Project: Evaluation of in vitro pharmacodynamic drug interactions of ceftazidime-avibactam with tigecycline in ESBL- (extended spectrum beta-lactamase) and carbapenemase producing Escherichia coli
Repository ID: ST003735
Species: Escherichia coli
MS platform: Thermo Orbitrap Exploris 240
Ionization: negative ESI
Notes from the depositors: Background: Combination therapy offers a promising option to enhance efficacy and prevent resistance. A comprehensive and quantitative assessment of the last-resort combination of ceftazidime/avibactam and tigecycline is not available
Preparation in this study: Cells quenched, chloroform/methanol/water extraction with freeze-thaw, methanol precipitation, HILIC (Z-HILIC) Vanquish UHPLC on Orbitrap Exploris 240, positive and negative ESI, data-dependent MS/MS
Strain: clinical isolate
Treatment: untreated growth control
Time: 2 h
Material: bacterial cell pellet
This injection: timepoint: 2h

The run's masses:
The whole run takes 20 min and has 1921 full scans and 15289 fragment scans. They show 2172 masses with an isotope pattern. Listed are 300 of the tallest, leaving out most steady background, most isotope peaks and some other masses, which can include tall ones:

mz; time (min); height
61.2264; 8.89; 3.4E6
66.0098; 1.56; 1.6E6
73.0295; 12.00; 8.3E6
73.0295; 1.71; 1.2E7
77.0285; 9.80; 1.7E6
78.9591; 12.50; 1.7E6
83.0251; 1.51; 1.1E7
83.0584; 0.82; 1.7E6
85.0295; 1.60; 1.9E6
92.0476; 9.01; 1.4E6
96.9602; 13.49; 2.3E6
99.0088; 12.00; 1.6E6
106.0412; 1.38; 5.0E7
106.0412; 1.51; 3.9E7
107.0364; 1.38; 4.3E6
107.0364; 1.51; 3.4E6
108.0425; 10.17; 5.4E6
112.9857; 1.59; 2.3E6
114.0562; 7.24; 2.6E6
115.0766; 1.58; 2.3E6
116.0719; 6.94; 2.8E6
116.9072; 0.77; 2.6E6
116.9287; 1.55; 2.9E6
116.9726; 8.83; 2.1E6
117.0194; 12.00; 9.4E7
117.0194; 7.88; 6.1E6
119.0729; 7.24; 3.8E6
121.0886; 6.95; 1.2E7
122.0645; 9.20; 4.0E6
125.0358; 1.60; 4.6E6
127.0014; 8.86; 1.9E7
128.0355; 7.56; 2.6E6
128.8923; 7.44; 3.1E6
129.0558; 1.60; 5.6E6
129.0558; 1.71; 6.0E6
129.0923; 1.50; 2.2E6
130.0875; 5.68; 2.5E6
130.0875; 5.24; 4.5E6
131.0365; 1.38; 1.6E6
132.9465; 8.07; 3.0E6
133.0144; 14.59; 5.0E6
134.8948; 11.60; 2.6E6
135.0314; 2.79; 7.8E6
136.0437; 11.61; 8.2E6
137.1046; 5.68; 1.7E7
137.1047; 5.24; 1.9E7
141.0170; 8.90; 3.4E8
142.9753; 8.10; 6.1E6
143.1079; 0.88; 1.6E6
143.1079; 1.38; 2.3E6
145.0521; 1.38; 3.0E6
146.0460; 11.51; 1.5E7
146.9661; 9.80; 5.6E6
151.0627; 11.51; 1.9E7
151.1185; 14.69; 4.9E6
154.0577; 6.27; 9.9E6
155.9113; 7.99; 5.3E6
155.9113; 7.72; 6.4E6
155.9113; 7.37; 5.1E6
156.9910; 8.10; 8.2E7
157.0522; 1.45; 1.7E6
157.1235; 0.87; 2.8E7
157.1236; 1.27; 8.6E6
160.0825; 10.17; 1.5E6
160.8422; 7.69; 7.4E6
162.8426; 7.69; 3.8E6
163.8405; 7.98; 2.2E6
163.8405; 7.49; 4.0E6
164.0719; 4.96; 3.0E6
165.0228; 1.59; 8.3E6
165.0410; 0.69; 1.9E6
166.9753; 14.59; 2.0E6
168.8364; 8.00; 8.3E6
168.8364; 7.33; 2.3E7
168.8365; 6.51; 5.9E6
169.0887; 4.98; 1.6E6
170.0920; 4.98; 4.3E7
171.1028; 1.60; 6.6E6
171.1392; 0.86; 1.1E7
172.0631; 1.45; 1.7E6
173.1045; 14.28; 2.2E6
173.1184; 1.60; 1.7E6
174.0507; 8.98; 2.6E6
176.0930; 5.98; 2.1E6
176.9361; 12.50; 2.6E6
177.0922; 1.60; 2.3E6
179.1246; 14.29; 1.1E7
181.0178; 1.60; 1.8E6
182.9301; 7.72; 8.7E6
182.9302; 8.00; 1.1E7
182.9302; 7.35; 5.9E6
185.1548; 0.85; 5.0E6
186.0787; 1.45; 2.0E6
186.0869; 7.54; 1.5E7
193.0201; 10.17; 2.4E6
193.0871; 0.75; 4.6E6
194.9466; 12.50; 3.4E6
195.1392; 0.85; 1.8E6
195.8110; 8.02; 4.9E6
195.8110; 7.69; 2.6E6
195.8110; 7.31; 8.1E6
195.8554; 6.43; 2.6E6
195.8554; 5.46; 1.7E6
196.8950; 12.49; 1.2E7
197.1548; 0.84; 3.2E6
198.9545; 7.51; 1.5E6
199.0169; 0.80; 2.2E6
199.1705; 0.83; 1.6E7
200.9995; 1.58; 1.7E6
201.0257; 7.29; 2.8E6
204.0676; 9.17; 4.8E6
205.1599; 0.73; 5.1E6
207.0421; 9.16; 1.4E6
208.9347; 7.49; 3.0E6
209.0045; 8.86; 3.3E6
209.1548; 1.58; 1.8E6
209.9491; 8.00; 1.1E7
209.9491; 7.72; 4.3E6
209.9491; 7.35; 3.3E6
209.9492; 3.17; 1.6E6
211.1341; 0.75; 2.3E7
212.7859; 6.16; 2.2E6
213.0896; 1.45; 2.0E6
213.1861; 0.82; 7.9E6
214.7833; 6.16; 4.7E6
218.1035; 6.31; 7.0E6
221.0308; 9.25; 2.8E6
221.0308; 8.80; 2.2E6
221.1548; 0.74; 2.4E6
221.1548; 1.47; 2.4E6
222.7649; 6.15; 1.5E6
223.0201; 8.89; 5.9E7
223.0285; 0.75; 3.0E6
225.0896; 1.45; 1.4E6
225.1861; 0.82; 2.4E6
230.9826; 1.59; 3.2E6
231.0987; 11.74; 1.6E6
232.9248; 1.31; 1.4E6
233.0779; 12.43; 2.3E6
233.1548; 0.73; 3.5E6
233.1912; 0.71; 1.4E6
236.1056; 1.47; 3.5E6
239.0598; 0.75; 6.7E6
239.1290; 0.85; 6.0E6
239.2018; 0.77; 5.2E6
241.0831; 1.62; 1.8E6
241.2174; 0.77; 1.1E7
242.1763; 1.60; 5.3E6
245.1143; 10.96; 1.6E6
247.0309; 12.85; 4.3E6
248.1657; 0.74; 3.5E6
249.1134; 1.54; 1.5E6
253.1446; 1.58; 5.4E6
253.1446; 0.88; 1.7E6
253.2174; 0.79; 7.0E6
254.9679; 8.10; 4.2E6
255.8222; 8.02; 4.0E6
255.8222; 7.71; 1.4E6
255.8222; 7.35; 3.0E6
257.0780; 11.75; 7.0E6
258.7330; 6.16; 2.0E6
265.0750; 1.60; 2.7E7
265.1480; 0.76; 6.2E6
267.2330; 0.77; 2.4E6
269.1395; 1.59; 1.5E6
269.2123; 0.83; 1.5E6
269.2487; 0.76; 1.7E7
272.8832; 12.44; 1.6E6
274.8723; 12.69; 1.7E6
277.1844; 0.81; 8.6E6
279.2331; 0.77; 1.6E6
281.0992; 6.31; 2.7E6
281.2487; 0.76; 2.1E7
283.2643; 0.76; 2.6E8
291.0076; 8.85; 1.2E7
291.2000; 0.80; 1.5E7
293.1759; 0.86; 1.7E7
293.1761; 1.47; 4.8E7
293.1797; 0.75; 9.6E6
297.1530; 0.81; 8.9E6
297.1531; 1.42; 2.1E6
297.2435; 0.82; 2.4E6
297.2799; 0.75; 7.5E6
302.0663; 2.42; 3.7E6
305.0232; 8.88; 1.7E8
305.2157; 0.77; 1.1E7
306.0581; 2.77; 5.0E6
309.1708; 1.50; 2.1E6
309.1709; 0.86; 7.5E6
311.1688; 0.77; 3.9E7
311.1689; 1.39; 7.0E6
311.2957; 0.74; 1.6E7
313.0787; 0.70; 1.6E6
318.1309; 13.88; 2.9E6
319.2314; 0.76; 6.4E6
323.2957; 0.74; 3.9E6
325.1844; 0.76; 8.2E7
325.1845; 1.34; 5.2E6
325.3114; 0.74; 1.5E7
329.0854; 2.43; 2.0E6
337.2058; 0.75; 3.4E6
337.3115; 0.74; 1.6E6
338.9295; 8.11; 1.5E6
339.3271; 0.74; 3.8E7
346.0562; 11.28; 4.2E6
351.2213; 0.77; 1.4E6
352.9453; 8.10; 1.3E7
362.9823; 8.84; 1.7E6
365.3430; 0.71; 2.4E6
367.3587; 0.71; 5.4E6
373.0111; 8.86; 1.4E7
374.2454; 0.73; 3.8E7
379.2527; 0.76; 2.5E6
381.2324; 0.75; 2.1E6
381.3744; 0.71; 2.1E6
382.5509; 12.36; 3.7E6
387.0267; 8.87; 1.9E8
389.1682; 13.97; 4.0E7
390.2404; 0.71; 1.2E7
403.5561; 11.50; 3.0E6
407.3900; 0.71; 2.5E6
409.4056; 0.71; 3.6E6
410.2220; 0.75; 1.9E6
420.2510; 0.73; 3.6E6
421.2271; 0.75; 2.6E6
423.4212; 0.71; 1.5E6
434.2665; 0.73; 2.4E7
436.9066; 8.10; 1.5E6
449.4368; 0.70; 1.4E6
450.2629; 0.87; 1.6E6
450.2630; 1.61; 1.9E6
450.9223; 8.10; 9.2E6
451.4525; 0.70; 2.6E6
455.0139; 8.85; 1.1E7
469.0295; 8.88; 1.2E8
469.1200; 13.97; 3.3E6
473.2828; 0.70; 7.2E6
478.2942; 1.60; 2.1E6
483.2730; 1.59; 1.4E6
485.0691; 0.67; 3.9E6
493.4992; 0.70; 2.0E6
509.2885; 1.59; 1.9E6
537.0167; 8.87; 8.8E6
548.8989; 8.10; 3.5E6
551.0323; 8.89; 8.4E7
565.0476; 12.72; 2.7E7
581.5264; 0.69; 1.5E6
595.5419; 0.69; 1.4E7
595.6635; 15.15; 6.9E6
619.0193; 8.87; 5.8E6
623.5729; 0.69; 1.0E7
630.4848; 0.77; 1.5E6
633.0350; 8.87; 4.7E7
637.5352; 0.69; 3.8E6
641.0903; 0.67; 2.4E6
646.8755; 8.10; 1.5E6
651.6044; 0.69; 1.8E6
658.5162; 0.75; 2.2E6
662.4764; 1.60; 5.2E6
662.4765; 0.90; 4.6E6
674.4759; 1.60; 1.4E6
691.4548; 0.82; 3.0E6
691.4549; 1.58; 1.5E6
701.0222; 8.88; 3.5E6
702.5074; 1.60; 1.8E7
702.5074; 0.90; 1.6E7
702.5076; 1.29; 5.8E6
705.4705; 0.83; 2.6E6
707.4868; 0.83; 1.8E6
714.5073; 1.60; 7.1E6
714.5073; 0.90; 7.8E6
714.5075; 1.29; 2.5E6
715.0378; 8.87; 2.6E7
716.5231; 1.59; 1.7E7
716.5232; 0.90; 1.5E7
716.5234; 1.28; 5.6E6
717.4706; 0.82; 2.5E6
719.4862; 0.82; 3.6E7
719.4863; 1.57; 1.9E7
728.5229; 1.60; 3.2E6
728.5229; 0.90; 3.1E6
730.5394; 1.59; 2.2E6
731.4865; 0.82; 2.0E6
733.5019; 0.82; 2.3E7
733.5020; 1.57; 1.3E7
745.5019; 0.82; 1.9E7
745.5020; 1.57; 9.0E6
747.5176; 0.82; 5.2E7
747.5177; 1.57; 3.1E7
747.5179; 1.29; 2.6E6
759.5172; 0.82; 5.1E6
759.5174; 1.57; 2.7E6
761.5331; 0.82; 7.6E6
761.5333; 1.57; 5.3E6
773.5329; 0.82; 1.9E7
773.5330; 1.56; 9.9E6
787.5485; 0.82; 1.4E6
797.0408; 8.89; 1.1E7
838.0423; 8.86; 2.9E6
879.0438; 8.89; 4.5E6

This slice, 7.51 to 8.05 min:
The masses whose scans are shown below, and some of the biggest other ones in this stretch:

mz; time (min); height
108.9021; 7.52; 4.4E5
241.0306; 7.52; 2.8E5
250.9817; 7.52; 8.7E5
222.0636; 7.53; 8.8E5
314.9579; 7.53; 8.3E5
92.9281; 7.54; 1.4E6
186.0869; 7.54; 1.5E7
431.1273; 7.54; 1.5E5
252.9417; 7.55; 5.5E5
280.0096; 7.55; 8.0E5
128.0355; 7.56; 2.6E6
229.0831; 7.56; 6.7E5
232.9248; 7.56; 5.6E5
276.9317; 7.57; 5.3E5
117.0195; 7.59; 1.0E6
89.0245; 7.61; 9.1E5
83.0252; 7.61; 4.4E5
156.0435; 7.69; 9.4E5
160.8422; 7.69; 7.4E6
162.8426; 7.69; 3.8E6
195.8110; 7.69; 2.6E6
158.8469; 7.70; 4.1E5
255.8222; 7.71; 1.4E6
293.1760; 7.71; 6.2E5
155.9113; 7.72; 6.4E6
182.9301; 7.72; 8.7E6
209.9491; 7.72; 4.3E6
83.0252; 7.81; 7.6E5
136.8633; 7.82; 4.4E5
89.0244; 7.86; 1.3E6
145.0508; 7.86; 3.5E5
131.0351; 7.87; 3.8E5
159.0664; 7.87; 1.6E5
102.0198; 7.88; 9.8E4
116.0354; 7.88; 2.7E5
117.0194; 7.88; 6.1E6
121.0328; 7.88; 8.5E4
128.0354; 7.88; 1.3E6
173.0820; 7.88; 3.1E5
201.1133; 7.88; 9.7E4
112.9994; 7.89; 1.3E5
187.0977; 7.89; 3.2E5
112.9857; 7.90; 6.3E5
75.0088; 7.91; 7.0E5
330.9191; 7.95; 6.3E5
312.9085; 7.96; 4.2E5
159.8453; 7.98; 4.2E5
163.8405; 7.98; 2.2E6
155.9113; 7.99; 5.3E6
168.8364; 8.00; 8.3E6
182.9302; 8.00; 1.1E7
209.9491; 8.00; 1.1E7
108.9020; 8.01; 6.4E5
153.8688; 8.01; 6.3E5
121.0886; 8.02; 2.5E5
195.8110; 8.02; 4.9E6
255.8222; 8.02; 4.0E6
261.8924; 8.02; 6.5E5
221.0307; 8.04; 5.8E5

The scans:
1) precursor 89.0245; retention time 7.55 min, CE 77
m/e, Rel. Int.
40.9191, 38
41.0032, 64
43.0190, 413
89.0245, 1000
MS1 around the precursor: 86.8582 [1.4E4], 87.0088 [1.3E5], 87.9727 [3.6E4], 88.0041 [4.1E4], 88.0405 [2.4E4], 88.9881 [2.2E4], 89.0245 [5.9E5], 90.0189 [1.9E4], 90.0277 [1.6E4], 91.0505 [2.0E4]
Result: Composition C3H5O3-; not identified further. Estimated probability 1.00.
Annotated peaks:
- 89.0245 precursor
- 43.0190 C2H3O- loss of CH2O2
- 41.0032 C2HO- loss of CH4O2

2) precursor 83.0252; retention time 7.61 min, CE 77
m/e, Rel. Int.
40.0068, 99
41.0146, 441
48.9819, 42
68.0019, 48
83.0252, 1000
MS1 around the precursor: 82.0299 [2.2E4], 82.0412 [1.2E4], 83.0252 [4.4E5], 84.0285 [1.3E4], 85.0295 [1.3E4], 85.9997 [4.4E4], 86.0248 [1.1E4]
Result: Likely formula C3H4N2O ([M-H]-, ion C3H3N2O-). Estimated probability 0.99.
Candidates for C3H4N2O [M-H]-, with the chance of each:
- N-cyanoacetamide, CC(=O)NC#N: 43%
- other: 57%
Annotated peaks:
- 83.0252 precursor
- 68.0019 C2N2O-•

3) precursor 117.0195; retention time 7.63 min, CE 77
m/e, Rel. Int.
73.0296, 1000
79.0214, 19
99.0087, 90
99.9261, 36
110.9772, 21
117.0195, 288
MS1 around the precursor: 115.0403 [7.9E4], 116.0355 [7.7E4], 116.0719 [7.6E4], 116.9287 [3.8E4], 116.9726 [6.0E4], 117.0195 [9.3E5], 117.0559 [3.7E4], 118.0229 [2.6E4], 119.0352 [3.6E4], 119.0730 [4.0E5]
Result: Likely formula C4H6O4 ([M-H]-, ion C4H5O4-). Estimated probability 0.96.
Candidates for C4H6O4 [M-H]-, with the chance of each:
- Succinic acid, O=C(O)CCC(=O)O: 37%
- other: 63%
Annotated peaks:
- 117.0195 precursor
- 99.0087 C4H3O3- loss of H2O
- 73.0296 C3H5O2- loss of CO2

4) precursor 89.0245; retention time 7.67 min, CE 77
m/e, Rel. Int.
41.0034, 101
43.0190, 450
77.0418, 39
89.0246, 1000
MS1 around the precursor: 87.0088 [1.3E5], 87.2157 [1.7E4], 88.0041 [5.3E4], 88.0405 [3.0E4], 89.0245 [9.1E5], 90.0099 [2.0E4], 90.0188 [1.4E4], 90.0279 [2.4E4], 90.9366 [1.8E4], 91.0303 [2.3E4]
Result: Composition C3H5O3-; not identified further. Estimated probability 1.00.
Annotated peaks:
- 89.0246 precursor
- 43.0190 C2H3O- loss of CH2O2
- 41.0034 C2HO- loss of CH4O2

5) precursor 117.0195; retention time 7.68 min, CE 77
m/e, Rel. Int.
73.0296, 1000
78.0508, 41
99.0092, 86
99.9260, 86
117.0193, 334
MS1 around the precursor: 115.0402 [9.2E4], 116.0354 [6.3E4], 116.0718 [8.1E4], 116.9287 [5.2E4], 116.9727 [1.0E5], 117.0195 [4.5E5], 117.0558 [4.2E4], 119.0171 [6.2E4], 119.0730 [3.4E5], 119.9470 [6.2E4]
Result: Likely formula C4H6O4 ([M-H]-, ion C4H5O4-). Estimated probability 0.97.
Candidates for C4H6O4 [M-H]-, with the chance of each:
- Succinic acid, O=C(O)CCC(=O)O: 37%
- other: 63%
Annotated peaks:
- 117.0193 precursor
- 99.0092 C4H3O3- loss of H2O
- 73.0296 C3H5O2- loss of CO2

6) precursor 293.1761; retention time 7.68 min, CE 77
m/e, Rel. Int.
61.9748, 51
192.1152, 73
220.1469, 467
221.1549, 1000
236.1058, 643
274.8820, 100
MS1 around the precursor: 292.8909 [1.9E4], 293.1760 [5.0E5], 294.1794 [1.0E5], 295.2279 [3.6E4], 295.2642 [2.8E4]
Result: Level 4: C17H25O4-.
Annotated peaks:
- 236.1058 C13H16O4-•
- 221.1549 C14H21O2- loss of C3H4O2
- 220.1469 C14H20O2-•

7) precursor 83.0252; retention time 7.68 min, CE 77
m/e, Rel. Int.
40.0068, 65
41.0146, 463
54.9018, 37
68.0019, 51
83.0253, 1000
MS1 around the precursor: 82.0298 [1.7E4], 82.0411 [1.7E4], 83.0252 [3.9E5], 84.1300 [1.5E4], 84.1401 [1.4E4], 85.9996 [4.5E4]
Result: Likely formula C3H4N2O ([M-H]-, ion C3H3N2O-). Estimated probability 0.99.
Candidates for C3H4N2O [M-H]-, with the chance of each:
- N-cyanoacetamide, CC(=O)NC#N: 43%
- other: 57%
Annotated peaks:
- 83.0253 precursor
- 68.0019 C2N2O-•

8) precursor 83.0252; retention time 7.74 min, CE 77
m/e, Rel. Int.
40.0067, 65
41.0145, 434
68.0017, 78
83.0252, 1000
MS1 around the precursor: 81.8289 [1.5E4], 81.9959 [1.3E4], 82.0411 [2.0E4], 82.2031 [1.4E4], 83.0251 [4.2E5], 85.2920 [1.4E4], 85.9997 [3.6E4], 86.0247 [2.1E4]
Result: Likely formula C3H4N2O ([M-H]-, ion C3H3N2O-). Estimated probability 0.99.
Candidates for C3H4N2O [M-H]-, with the chance of each:
- N-cyanoacetamide, CC(=O)NC#N: 43%
- other: 57%
Annotated peaks:
- 83.0252 precursor
- 68.0017 C2N2O-•

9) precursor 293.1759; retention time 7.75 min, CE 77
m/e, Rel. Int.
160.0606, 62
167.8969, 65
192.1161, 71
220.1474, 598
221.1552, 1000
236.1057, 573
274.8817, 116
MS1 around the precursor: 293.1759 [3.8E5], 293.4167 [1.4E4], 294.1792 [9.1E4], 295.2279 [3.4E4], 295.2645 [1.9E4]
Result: Formula only (level 4): ion C17H25O4-; adduct uncertain.
Annotated peaks:
- 236.1057 C13H16O4-•
- 221.1552 C14H21O2- loss of C3H4O2
- 220.1474 C14H20O2-•

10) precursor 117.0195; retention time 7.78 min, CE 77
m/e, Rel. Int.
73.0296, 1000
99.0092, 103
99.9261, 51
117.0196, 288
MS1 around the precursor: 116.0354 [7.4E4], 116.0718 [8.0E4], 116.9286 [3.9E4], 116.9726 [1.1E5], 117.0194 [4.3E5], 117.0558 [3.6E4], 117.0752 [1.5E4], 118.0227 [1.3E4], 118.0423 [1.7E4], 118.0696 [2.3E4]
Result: Likely formula C4H6O4 ([M-H]-, ion C4H5O4-). Estimated probability 0.97.
Candidates for C4H6O4 [M-H]-, with the chance of each:
- Succinic acid, O=C(O)CCC(=O)O: 37%
- other: 63%
Annotated peaks:
- 117.0196 precursor
- 99.0092 C4H3O3- loss of H2O
- 73.0296 C3H5O2- loss of CO2

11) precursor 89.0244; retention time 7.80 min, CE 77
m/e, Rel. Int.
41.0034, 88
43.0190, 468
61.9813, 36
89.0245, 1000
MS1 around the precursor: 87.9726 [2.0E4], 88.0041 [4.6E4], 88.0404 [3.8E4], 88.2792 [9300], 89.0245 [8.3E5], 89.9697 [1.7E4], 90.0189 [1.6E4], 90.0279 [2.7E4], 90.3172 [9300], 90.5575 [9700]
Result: Composition C3H5O3-; not identified further. Estimated probability 1.00. Likely class: Hydroxy acids and derivatives.
Annotated peaks:
- 89.0245 precursor
- 43.0190 C2H3O- loss of CH2O2
- 41.0034 C2HO- loss of CH4O2

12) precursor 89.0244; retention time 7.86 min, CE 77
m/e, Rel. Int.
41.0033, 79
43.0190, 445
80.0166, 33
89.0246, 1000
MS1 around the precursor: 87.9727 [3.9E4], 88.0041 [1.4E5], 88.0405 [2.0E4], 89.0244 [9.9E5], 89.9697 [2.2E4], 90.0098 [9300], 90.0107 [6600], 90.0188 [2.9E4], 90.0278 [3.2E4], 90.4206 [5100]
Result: Composition C3H5O3-; not identified further. Estimated probability 1.00.
Annotated peaks:
- 89.0246 precursor
- 43.0190 C2H3O- loss of CH2O2
- 41.0033 C2HO- loss of CH4O2

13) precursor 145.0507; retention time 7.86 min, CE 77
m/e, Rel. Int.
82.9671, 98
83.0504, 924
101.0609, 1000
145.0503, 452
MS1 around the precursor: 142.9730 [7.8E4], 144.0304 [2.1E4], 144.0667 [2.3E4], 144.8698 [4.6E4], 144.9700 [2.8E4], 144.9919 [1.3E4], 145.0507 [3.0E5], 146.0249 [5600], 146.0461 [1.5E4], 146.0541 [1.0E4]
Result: Composition C6H9O4-; not identified further. Estimated probability 1.00.
Annotated peaks:
- 145.0503 precursor
- 101.0609 C5H9O2- loss of CO2
- 83.0504 C5H7O- loss of CH2O3

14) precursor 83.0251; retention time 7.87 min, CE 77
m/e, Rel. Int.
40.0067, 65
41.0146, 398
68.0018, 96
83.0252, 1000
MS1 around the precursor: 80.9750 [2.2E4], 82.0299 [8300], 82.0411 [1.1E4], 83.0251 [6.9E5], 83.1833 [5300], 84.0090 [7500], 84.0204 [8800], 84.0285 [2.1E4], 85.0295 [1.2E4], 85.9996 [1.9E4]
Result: Likely formula C3H4N2O ([M-H]-, ion C3H3N2O-). Estimated probability 0.99.
Candidates for C3H4N2O [M-H]-, with the chance of each:
- N-cyanoacetamide, CC(=O)NC#N: 43%
- other: 57%
Annotated peaks:
- 83.0252 precursor
- 68.0018 C2N2O-•

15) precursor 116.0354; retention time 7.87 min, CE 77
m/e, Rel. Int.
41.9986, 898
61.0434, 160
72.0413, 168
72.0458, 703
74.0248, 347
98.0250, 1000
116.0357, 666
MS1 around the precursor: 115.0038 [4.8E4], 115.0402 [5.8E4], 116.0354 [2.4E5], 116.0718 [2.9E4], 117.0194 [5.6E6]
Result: Composition C4H6NO3-; not identified further. Estimated probability 1.00.
Annotated peaks:
- 116.0357 precursor
- 98.0250 C4H4NO2- loss of H2O
- 74.0248 C2H4NO2- loss of C2H2O
- 72.0458 C3H6NO- loss of CO2
- 41.9986 CNO- loss of C3H6O2

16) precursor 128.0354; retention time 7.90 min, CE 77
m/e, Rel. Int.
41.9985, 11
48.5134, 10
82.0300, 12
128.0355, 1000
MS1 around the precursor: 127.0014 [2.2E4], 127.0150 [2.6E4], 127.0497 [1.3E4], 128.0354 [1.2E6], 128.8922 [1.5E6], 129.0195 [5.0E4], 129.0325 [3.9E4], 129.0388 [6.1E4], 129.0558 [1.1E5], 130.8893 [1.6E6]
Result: Composition C5H6NO3-; not identified further. This scan alone may not settle the call. Estimated probability 0.92.
Annotated peaks:
- 128.0355 precursor
- 82.0300 C4H4NO- loss of CH2O2
- 41.9985 CNO- loss of C4H6O2

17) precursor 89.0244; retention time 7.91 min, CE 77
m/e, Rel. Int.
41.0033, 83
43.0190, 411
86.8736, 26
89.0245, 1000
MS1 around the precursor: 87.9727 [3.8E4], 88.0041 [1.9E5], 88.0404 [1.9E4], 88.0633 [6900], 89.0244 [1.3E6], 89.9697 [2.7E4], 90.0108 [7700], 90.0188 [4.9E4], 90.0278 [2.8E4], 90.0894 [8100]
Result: Composition C3H5O3-; not identified further. Estimated probability 1.00.
Annotated peaks:
- 89.0245 precursor
- 43.0190 C2H3O- loss of CH2O2
- 41.0033 C2HO- loss of CH4O2

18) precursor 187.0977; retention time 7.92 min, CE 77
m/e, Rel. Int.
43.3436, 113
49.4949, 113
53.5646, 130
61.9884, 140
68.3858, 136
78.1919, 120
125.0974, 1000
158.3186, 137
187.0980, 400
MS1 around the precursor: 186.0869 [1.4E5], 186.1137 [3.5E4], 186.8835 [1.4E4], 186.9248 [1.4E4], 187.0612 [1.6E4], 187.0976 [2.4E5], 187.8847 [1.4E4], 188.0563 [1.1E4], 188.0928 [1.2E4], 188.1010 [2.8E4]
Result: Composition C9H15O4-; not identified further. Estimated probability 1.00. Likely class: Fatty Acyls.
Annotated peaks:
- 187.0980 precursor
- 125.0974 C8H13O- loss of CH2O3

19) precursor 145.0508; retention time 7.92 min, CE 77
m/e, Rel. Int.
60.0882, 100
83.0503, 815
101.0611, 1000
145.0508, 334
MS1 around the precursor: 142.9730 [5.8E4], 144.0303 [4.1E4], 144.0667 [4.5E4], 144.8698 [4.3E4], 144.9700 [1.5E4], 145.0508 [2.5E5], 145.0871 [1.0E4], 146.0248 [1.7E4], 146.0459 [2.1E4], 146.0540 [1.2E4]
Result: Composition C6H9O4-; not identified further. Estimated probability 1.00.
Annotated peaks:
- 145.0508 precursor
- 101.0611 C5H9O2- loss of CO2
- 83.0503 C5H7O- loss of CH2O3

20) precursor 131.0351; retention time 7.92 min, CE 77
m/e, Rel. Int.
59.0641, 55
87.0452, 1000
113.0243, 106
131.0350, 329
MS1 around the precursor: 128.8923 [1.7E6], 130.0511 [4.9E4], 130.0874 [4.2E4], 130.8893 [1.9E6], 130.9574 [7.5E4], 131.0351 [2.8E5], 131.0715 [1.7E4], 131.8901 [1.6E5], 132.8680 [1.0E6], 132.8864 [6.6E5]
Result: Likely formula C5H8O4 ([M-H]-, ion C5H7O4-). Estimated probability 0.94.
Annotated peaks:
- 131.0350 precursor
- 113.0243 C5H5O3- loss of H2O
- 87.0452 C4H7O2- loss of CO2

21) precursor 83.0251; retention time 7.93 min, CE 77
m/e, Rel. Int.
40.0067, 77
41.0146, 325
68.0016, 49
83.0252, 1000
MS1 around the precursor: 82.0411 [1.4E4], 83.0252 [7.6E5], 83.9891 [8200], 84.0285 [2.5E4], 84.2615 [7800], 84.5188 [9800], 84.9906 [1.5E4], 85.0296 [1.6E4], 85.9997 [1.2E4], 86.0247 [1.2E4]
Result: Likely formula C3H4N2O ([M-H]-, ion C3H3N2O-). Estimated probability 0.99.
Candidates for C3H4N2O [M-H]-, with the chance of each:
- N-cyanoacetamide, CC(=O)NC#N: 43%
- other: 57%
Annotated peaks:
- 83.0252 precursor
- 68.0016 C2N2O-•

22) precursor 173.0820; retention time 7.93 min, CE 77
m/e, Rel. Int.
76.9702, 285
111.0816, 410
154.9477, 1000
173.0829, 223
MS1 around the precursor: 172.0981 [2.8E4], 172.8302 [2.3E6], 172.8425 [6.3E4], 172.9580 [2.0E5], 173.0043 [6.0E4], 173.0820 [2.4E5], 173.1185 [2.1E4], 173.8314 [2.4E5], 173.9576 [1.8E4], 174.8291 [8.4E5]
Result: Likely formula C8H14O4 ([M-H]-, ion C8H13O4-). The spectrum may be mixed.

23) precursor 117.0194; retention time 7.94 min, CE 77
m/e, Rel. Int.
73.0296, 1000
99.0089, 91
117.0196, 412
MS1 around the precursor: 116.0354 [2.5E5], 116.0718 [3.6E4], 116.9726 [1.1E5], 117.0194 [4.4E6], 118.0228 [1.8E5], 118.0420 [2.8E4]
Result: Tentatively Succinic acid, O=C(O)CCC(=O)O (C4H6O4, [M-H]-). Estimated probability 0.50.
Candidates for C4H6O4 [M-H]-, with the chance of each:
- Succinic acid, O=C(O)CCC(=O)O: 50%
- other: 50%
Annotated peaks:
- 117.0196 precursor
- 99.0089 C4H3O3- loss of H2O
- 73.0296 C3H5O2- loss of CO2

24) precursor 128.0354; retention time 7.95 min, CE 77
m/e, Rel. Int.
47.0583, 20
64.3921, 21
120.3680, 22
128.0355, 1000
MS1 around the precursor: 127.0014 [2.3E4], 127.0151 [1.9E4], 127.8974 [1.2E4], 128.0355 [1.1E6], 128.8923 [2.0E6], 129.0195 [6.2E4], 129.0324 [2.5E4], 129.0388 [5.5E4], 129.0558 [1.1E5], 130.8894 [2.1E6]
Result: Composition C5H6NO3-; not identified further. This scan alone may not settle the call.

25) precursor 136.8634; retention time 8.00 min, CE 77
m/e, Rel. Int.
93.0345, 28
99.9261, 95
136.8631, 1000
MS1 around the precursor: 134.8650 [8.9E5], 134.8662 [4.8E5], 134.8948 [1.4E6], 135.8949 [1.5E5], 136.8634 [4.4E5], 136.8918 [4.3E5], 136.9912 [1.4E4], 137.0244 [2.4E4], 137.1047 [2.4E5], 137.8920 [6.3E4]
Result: Likely inorganic or metal-containing ion. This scan alone may not settle the call. Estimated probability 0.78. The spectrum may be mixed.

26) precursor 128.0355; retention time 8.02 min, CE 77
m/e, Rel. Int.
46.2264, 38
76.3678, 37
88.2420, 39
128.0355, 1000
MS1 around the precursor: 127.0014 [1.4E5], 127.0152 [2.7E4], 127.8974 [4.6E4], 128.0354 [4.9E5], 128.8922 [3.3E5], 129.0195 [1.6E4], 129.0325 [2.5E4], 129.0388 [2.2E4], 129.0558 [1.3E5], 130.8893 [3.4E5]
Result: Composition C5H6NO3-; not identified further. This scan alone may not settle the call.

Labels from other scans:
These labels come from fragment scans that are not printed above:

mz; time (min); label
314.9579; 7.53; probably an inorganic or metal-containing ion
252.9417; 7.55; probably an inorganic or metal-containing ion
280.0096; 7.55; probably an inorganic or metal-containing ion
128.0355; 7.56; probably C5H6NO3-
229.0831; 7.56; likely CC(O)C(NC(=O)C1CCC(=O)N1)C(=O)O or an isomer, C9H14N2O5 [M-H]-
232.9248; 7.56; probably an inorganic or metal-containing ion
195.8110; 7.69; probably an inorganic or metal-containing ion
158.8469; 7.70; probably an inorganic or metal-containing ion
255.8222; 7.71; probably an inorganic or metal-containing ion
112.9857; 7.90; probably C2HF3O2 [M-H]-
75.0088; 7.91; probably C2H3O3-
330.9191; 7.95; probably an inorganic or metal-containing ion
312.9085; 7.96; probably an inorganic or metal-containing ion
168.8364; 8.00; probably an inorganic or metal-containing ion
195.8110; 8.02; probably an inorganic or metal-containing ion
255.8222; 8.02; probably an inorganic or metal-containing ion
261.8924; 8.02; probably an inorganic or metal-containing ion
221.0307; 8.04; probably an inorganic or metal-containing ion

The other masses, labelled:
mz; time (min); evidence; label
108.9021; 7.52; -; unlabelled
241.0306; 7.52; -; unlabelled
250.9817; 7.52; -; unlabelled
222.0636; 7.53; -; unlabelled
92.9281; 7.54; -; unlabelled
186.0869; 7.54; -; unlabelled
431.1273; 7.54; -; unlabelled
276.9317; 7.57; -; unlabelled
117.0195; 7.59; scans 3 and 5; probably C4H6O4 [M-H]-
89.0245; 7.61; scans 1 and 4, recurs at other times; C3H5O3- (perhaps background, or a peak's tail)
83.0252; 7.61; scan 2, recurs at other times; probably C3H4N2O [M-H]- (perhaps background, or a peak's tail)
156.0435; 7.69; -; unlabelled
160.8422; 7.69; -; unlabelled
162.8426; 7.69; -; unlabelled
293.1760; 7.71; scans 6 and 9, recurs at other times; C17H25O4- (perhaps background, or a peak's tail)
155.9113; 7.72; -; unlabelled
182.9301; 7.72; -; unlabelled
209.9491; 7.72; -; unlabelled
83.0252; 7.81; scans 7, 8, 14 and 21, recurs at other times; probably C3H4N2O [M-H]- (perhaps background, or a peak's tail)
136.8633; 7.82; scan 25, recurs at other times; probably an inorganic or metal-containing ion (perhaps background, or a peak's tail)
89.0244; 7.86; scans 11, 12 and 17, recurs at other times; C3H5O3- (perhaps background, or a peak's tail)
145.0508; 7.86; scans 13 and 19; C6H9O4-
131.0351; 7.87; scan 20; probably C5H8O4 [M-H]-
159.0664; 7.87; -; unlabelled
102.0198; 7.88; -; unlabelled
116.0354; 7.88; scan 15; C4H6NO3-
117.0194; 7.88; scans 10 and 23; tentatively Succinic acid, C4H6O4 [M-H]-
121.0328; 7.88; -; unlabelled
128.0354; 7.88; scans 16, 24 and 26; probably C5H6NO3-
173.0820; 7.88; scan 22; probably C8H14O4 [M-H]- (the spectrum may be mixed)
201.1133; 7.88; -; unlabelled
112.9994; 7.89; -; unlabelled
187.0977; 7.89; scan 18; C9H15O4-
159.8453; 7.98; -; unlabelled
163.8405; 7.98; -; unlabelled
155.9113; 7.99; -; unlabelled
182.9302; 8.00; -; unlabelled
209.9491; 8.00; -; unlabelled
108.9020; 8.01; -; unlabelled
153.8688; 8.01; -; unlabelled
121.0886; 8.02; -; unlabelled